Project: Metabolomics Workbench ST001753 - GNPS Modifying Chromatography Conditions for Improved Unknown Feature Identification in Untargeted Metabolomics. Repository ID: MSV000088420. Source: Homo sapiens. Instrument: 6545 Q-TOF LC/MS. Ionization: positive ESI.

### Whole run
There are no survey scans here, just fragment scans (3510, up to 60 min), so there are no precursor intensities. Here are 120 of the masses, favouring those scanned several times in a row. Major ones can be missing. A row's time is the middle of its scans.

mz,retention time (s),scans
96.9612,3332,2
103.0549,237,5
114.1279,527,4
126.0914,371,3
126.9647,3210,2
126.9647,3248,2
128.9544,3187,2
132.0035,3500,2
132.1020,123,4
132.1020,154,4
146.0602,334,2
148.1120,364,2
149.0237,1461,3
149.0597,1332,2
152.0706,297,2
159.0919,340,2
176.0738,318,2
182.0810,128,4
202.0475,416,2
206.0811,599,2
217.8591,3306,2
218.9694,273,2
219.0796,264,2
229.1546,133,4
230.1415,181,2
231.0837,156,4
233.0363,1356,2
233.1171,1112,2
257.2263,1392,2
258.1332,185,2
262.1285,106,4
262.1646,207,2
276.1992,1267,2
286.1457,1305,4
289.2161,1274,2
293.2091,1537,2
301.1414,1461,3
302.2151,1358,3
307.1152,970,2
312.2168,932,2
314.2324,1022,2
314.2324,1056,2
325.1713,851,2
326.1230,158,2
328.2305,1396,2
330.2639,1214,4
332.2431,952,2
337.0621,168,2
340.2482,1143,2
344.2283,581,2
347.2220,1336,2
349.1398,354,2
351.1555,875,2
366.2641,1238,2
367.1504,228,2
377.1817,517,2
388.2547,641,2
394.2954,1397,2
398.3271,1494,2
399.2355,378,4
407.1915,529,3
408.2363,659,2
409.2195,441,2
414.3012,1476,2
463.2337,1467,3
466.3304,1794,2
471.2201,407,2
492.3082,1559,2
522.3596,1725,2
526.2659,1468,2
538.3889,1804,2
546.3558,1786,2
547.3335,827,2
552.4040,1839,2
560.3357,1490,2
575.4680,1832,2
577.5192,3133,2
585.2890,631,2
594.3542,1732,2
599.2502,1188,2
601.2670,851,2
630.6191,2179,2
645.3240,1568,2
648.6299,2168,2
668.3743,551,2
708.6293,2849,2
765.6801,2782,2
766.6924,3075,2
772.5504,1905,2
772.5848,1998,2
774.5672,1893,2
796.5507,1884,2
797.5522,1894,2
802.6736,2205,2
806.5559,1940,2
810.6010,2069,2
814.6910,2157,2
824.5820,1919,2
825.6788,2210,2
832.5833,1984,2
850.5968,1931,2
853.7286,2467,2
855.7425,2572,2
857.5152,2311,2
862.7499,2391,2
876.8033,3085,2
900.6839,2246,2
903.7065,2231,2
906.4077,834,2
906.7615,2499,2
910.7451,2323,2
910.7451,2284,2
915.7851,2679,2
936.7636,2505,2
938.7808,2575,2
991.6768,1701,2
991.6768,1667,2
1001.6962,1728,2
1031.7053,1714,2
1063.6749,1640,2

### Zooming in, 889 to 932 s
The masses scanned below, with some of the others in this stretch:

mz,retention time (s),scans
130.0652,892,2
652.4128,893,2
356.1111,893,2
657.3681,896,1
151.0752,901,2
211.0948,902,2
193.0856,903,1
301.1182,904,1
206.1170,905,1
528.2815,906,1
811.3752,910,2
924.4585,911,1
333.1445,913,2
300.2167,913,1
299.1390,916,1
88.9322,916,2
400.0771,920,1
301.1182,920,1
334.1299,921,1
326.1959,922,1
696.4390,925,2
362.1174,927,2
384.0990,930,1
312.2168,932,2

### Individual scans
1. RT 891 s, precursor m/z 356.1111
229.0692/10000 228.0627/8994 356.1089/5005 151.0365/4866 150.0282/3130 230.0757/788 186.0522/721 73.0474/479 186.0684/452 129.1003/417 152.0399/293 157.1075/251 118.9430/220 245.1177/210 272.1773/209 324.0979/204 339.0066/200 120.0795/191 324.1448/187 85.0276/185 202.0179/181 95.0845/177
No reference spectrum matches. Formula candidates: C17H19NNaO6+, score 0.10.

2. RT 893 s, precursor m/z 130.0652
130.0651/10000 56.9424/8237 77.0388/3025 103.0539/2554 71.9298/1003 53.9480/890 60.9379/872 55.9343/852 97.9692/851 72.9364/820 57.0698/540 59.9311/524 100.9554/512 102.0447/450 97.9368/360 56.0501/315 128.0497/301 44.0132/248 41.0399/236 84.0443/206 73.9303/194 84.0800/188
Ion formula probably C9H8N+. This spectrum alone may not be enough to confirm it.

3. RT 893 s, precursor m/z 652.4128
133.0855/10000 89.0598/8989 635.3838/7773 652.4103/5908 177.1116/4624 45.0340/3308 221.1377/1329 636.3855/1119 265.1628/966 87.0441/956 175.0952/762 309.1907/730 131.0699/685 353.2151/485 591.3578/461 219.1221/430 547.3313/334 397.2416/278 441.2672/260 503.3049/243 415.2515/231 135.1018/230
Tentative: HO-PEG14-OH (C28H58O15, [M+NH4]+), C(COCCOCCOCCO)OCCOCCOCCOCCOCCOCCOCCOCCOCCOCCO, or a close isomer.
Assigned peaks:
  87.0441 C4H7O2+
  89.0598 C4H9O2+
  131.0699 C6H11O3+
  133.0855 C6H13O3+
  135.1018 C6H15O3+
  175.0952 C8H15O4+
  177.1116 C8H17O4+
  221.1377 C10H21O5+
  353.2151 C16H33O8+
  652.4103 precursor

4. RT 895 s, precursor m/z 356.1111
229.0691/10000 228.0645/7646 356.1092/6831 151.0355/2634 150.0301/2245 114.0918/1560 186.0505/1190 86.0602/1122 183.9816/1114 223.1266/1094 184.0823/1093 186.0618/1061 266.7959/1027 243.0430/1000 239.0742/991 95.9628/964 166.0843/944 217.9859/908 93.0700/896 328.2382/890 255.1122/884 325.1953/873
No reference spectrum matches. No formula scored well. Fragments with one fitting formula: 114.0918 C6H12NO+, 93.0700 C7H9+, 86.0602 C4H8NO+.

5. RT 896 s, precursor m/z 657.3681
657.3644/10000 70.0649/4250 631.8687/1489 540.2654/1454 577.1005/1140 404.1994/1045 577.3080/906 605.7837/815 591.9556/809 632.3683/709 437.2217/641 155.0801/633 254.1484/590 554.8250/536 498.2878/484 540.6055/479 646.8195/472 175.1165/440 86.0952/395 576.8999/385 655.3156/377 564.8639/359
Elutes with scan 3, and together they fit one molecule, C28H58O15, as [M+NH4]+ there and [M+Na]+ here. Without that clue: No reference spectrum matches. No formula scored well. Fragments with one fitting formula: 86.0952 C5H12N+, 70.0649 C4H8N+.

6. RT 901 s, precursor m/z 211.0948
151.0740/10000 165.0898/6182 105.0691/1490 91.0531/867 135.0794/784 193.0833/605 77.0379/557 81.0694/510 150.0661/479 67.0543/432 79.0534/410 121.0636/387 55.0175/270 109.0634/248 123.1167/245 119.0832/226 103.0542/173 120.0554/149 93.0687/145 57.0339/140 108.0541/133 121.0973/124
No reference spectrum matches. No formula scored well. Mass differences fit CH2O2 to 165.0898, C2H4O2 to 151.0740. Fragments with one fitting formula: 105.0691 C8H9+, 81.0694 C6H9+, 77.0379 C6H5+.

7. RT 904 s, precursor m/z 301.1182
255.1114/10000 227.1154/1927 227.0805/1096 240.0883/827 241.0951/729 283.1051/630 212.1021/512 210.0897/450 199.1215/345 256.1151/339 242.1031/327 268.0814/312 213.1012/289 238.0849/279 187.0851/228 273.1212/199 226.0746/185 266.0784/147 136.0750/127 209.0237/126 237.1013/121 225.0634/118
Likely formula C16H16N2O4 ([M+H]+, ion C16H17N2O4+). Confidence 0.82.
Assigned peaks:
  210.0897 C14H12NO+ (C2H5NO3 lost)
  227.0805 C13H11N2O2+ (C3H6O2 lost)
  241.0951 C14H13N2O2+ (C2H4O2 lost)
  255.1114 C15H15N2O2+ (CH2O2 lost)
Structure candidates for C16H16N2O4 [M+H]+, most likely first:
  5% C=CC1=C(C)C(=CC2=C(C)C(=CCC(=O)O)C(=O)N2)NC1=O (in silico)
  5% C=CC1=C(C)C(=O)NC1=CC1=C(C)C(=CCC(=O)O)C(=O)N1 (in silico)
  90% something else

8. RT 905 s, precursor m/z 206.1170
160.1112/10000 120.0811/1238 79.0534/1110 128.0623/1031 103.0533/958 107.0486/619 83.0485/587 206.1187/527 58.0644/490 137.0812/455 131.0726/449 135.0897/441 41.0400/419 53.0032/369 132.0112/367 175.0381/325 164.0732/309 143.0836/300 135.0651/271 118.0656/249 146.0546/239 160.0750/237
Likely formula C12H15NO2 ([M+H]+, ion C12H16NO2+). Confidence 0.83. Likely class: Carboxylic acids and derivatives.
Assigned peaks:
  58.0644 C3H8N+
  79.0534 C6H7+
  83.0485 C5H7O+
  103.0533 C8H7+
  107.0486 C7H7O+ (C5H9NO lost)
  120.0811 C8H10N+ (C4H6O2 lost)
  128.0623 C10H8+•
  160.1112 C11H14N+ (CH2O2 lost)
  206.1187 precursor
Structure candidates, most likely first:
  7% 3-phenyl-2-(prop-1-en-2-ylamino)propanoic acid, C=C(C)NC(Cc1ccccc1)C(=O)O as [M+H]+
  6% 3-phenyl-2-(prop-2-enylamino)propanoic acid, C=CCNC(Cc1ccccc1)C(=O)O as [M+H]+
  6% 2-(2-hydroxypropylamino)-3-phenylpropanoic acid, CC(O)CNC(Cc1ccccc1)C(=O)O as [M+H-H2O]+
  4% 2-(cyclopropylamino)-3-phenylpropanoic acid, O=C(O)C(Cc1ccccc1)NC1CC1 as [M+H]+
  77% something else

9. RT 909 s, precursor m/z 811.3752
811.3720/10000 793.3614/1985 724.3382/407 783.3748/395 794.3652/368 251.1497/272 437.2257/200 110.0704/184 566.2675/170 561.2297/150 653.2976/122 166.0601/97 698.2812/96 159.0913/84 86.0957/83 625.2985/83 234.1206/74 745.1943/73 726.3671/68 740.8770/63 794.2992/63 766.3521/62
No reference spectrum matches. No formula scored well. Mass differences fit H2O to 793.3614. Fragments with one fitting formula: 110.0704 C5H8N3+.

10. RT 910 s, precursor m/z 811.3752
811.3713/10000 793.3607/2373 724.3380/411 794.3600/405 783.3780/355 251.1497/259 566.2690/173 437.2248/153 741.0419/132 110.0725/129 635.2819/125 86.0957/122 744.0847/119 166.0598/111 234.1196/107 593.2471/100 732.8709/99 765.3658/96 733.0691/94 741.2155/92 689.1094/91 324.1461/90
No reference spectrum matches. No formula scored well. Mass differences fit H2O to 793.3607, CO to 783.3780. Fragments with one fitting formula: 86.0957 C5H12N+.

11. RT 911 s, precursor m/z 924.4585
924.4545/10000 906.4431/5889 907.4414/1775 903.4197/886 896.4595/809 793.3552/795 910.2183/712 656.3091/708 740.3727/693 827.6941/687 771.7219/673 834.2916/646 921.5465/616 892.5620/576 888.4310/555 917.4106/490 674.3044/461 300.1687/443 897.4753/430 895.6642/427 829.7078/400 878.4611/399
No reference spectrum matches. No formula scored well. Mass differences fit H2O to 906.4431, CO to 896.4595.

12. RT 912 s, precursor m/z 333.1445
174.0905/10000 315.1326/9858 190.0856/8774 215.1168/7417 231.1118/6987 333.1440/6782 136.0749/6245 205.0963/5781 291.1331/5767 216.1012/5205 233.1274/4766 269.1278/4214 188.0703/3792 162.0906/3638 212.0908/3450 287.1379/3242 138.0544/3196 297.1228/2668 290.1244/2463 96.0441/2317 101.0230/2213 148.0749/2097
Ion formula probably C17H21N2O5+. Confidence 0.88.
Assigned peaks:
  96.0441 C5H6NO+
  101.0230 C4H5O3+
  136.0749 C8H10NO+
  138.0544 C7H8NO2+
  148.0749 C9H10NO+
  162.0906 C10H12NO+
  174.0905 C11H12NO+
  188.0703 C11H10NO2+
  190.0856 C11H12NO2+
  205.0963 C11H13N2O2+
  212.0908 C10H14NO4+
  215.1168 C13H15N2O+
  216.1012 C13H14NO2+
  231.1118 C13H15N2O2+
  233.1274 C13H17N2O2+
  269.1278 C16H17N2O2+ (CH2O2 + H2O lost)
  287.1379 C16H19N2O3+ (CH2O2 lost)
  290.1244 C15H18N2O4+•
  291.1331 C15H19N2O4+ (C2H2O lost)
  297.1228 C17H17N2O3+ (2 H2O lost)
  315.1326 C17H19N2O4+ (H2O lost)
  333.1440 precursor

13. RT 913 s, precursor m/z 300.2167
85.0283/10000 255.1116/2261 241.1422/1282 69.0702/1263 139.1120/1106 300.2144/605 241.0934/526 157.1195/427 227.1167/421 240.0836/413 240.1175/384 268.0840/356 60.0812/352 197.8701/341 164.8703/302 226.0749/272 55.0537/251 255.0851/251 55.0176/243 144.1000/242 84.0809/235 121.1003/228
acylcarnitine; CAR 9:1; C16H29NO4; [M+H]+. Double-bond position and branching are not determined.
Assigned peaks:
  69.0702 C5H9+
  85.0283 C4H5O2+
  139.1120 C9H15O+
  241.1422 C13H21O4+ (C3H9N lost)
  300.2144 precursor

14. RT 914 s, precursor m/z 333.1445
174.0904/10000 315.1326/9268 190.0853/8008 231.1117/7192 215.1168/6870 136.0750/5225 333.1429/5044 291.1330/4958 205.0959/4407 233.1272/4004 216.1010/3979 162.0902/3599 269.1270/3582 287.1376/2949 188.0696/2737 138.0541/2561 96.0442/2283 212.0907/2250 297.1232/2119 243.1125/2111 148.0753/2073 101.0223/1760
Ion formula probably C17H21N2O5+. Confidence 0.88.
Assigned peaks:
  96.0442 C5H6NO+
  101.0223 C4H5O3+
  136.0750 C8H10NO+
  138.0541 C7H8NO2+
  148.0753 C9H10NO+
  162.0902 C10H12NO+
  174.0904 C11H12NO+
  188.0696 C11H10NO2+
  190.0853 C11H12NO2+
  205.0959 C11H13N2O2+
  212.0907 C10H14NO4+
  215.1168 C13H15N2O+
  216.1010 C13H14NO2+
  231.1117 C13H15N2O2+
  233.1272 C13H17N2O2+
  243.1125 C14H15N2O2+ (C3H6O3 lost)
  269.1270 C16H17N2O2+ (CH2O2 + H2O lost)
  287.1376 C16H19N2O3+ (CH2O2 lost)
  291.1330 C15H19N2O4+ (C2H2O lost)
  297.1232 C17H17N2O3+ (2 H2O lost)
  315.1326 C17H19N2O4+ (H2O lost)
  333.1429 precursor

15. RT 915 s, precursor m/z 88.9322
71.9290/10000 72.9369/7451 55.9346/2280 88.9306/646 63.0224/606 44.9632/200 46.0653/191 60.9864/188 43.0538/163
Reads as inorganic or metal-containing ion. Confidence 0.80.

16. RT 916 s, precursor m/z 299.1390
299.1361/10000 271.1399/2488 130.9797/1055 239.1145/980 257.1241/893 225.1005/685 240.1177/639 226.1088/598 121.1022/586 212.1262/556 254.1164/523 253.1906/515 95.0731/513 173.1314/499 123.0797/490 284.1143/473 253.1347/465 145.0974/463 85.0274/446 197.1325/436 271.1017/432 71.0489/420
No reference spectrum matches. No formula scored well. Mass differences fit CH3NO to 254.1164.

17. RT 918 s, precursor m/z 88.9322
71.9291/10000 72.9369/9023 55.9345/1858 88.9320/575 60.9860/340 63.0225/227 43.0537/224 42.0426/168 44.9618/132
Reads as inorganic or metal-containing ion. Confidence 0.80.

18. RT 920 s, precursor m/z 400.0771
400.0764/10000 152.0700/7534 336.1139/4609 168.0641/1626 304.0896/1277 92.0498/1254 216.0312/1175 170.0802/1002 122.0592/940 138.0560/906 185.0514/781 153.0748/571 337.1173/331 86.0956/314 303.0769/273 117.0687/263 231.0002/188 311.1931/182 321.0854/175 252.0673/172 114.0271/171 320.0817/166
[M+H]+ of C16H15F2N3O5S, probably COc1ccnc(CS(=O)(=O)c2nc3ccc(OC(F)F)cc3[nH]2)c1OC. Confidence 0.79. Likely class: Benzimidazoles.
Assigned peaks:
  86.0956 C5H12N+
  122.0592 C7H8NO+
  138.0560 C4H9FNO3+
  152.0700 C8H10NO2+ (*Cc1nccc(OC)c1OC)
  336.1139 C16H16F2N3O3+ (O2S lost)
  400.0764 precursor
Structure candidates for C16H15F2N3O5S [M+H]+, most likely first:
  79% COc1ccnc(CS(=O)(=O)c2nc3ccc(OC(F)F)cc3[nH]2)c1OC
  21% something else

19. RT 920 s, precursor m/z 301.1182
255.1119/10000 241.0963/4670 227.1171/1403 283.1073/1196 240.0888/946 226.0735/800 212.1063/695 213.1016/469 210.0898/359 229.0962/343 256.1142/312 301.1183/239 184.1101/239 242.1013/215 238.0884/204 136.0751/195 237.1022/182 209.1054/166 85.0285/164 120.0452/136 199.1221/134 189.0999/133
Likely formula C16H16N2O4 ([M+H]+, ion C16H17N2O4+). Confidence 0.84.
Assigned peaks:
  212.1063 C14H14NO+ (C2H3NO3 lost)
  213.1016 C13H13N2O+ (C3H4O3 lost)
  227.1171 C14H15N2O+ (C2H2O3 lost)
  241.0963 C14H13N2O2+ (C2H4O2 lost)
  255.1119 C15H15N2O2+ (CH2O2 lost)
  283.1073 C16H15N2O3+ (H2O lost)
  301.1183 precursor
Structure candidates for C16H16N2O4 [M+H]+, most likely first:
  5% C=CC1=C(C)C(=CC2=C(C)C(=CCC(=O)O)C(=O)N2)NC1=O (in silico)
  5% C=CC1=C(C)C(=O)NC1=CC1=C(C)C(=CCC(=O)O)C(=O)N1 (in silico)
  90% something else

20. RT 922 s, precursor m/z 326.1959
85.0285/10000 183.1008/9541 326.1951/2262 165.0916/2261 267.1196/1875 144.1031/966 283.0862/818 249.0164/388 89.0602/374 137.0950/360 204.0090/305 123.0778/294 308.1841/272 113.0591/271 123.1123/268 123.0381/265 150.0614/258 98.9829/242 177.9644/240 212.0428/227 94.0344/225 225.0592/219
Level 3: CAR 10:3;O | C17H27NO5 | [M+H]+.
Assigned peaks:
  85.0285 C4H5O2+
  165.0916 C10H13O2+
  183.1008 C10H15O3+
  326.1951 precursor

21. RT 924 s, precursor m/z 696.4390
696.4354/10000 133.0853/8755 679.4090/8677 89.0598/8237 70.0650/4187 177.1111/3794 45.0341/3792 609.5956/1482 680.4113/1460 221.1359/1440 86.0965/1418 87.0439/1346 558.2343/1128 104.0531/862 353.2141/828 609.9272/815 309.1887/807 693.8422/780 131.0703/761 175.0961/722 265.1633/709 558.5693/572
Ion formula C30H66NO16+; adduct and structure open. Confidence 0.99. Likely class: Organooxygen compounds.
Assigned peaks:
  45.0341 C2H5O+
  87.0439 C4H7O2+
  89.0598 C4H9O2+
  131.0703 C6H11O3+
  133.0853 C6H13O3+
  175.0961 C8H15O4+
  177.1111 C8H17O4+
  265.1633 C12H25O6+
  309.1887 C14H29O7+
  679.4090 C30H63O16+ (NH3 lost)
  696.4354 precursor

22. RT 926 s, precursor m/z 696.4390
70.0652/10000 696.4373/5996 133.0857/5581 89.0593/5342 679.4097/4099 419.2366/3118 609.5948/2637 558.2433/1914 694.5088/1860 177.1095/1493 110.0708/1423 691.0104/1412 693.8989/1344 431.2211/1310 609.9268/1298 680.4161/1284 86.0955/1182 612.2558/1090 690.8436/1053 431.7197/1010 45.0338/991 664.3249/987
Ion formula probably C30H66NO16+. Confidence 0.76.
Assigned peaks:
  45.0338 C2H5O+
  89.0593 C4H9O2+
  133.0857 C6H13O3+
  679.4097 C30H63O16+ (NH3 lost)
  696.4373 precursor

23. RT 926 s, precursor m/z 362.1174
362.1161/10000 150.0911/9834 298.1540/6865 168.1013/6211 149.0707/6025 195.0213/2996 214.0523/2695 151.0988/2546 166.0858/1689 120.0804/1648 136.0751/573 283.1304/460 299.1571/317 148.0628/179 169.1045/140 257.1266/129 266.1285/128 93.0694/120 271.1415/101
[M+H]+ of C17H19N3O4S. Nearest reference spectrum Omeprazole sulfone, COc1ccc2[nH]c(S(=O)(=O)Cc3ncc(C)c(OC)c3C)nc2c1; the fit is partial, so an isomer is as likely. Belongs to Benzimidazoles.
Assigned peaks:
  93.0694 C7H9+
  120.0804 C8H10N+
  136.0751 C8H10NO+
  149.0707 C8H9N2O+
  150.0911 C9H12NO+
  151.0988 C9H13NO+•
  166.0858 C9H12NO2+
  168.1013 C9H14NO2+
  214.0523 C9H12NO3S+
  298.1540 C17H20N3O2+ (O2S lost)
  362.1161 precursor

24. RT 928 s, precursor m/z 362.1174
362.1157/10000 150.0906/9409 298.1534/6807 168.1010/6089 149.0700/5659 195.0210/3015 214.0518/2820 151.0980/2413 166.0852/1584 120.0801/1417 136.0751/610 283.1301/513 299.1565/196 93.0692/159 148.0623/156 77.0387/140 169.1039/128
Tentative: Omeprazole sulfone (C17H19N3O4S, [M+H]+), COc1ccc2[nH]c(S(=O)(=O)Cc3ncc(C)c(OC)c3C)nc2c1, or a close isomer. Belongs to Benzimidazoles.
Assigned peaks:
  77.0387 C6H5+
  93.0692 C7H9+
  120.0801 C8H10N+
  136.0751 C8H10NO+
  149.0700 C8H9N2O+
  150.0906 C9H12NO+
  151.0980 C9H13NO+•
  166.0852 C9H12NO2+
  168.1010 C9H14NO2+
  195.0210 C8H7N2O2S+
  214.0518 C9H12NO3S+
  298.1534 C17H20N3O2+ (O2S lost)
  362.1157 precursor

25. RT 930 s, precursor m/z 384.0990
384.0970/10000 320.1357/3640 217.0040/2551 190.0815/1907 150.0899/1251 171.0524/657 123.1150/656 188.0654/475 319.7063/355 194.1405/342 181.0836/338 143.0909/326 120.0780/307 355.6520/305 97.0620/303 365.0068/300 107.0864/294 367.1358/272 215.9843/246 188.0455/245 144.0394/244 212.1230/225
Appears at about the same time as scan 23, and together they fit one molecule, C17H19N3O4S, as [M+H]+ there and [M+Na]+ here. [M+Na]+ of C17H19N3O4S, probably Omeprazole sulfone, COc1ccc2nc(S(=O)(=O)Cc3ncc(C)c(OC)c3C)[nH]c2c1. Confidence 0.81. Likely class: Benzimidazoles.
Assigned peaks:
  97.0620 C4H10NaO+
  120.0780 C6H11NNa+
  144.0394 C4H6N3O3+
  171.0524 C8H8N2NaO+
  181.0836 C8H14NaO3+
  188.0654 C6H10N3O4+
  190.0815 C6H12N3O4+
  217.0040 C8H6N2NaO2S+
  320.1357 C17H19N3NaO2+ (O2S lost)
  384.0970 precursor
Structure candidates for C17H19N3O4S [M+Na]+, most likely first:
  81% Omeprazole sulfone, COc1ccc2nc(S(=O)(=O)Cc3ncc(C)c(OC)c3C)[nH]c2c1
  5% 5-hydroxyomeprazole, COc1ccc2nc([S+]([O-])Cc3ncc(CO)c(OC)c3C)[nH]c2c1
  14% something else

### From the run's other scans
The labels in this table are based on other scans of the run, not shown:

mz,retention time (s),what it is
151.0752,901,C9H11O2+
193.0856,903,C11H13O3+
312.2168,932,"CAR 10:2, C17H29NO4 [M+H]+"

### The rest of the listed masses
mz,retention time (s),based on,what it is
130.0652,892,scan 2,tentatively C9H8N+
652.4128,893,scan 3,"tentatively HO-PEG14-OH or an isomer, C28H58O15 [M+NH4]+, usually a lab contaminant"
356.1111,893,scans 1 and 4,unlabelled
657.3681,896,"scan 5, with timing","probably [M+Na]+ of the molecule that gives 652.4128 (tentatively HO-PEG14-OH or an isomer), usually a lab contaminant"
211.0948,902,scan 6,unlabelled
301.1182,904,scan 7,probably C16H16N2O4 [M+H]+
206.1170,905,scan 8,probably C12H15NO2 [M+H]+
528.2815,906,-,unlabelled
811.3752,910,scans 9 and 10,unlabelled
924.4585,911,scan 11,unlabelled
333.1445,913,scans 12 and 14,tentatively C17H21N2O5+
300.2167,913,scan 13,"CAR 9:1, C16H29NO4 [M+H]+"
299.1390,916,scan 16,unlabelled
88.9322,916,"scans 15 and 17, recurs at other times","probably an inorganic or metal-containing ion (perhaps background, or a peak's tail)"
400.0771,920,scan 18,"likely COc1ccnc(CS(=O)(=O)c2nc3ccc(OC(F)F)cc3[nH]2)c1OC, C16H15F2N3O5S [M+H]+"
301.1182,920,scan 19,probably C16H16N2O4 [M+H]+
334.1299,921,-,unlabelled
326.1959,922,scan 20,"CAR 10:3;O, C17H27NO5 [M+H]+"
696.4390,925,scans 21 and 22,C30H66NO16+
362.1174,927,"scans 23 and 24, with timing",probably [M+H]+ of the molecule that gives 384.0990 (likely Omeprazole sulfone)
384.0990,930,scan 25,"likely Omeprazole sulfone, C17H19N3O4S [M+Na]+"

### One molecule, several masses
- At 893 s, 2 masses probably come from one molecule, tentatively HO-PEG14-OH or an isomer (C28H58O15), usually a lab contaminant: 652.4128 [M+NH4]+ and 657.3681 [M+Na]+.
- At 930 s, 2 masses probably come from one molecule, likely Omeprazole sulfone (C17H19N3O4S): 384.0990 [M+Na]+ and 362.1174 [M+H]+.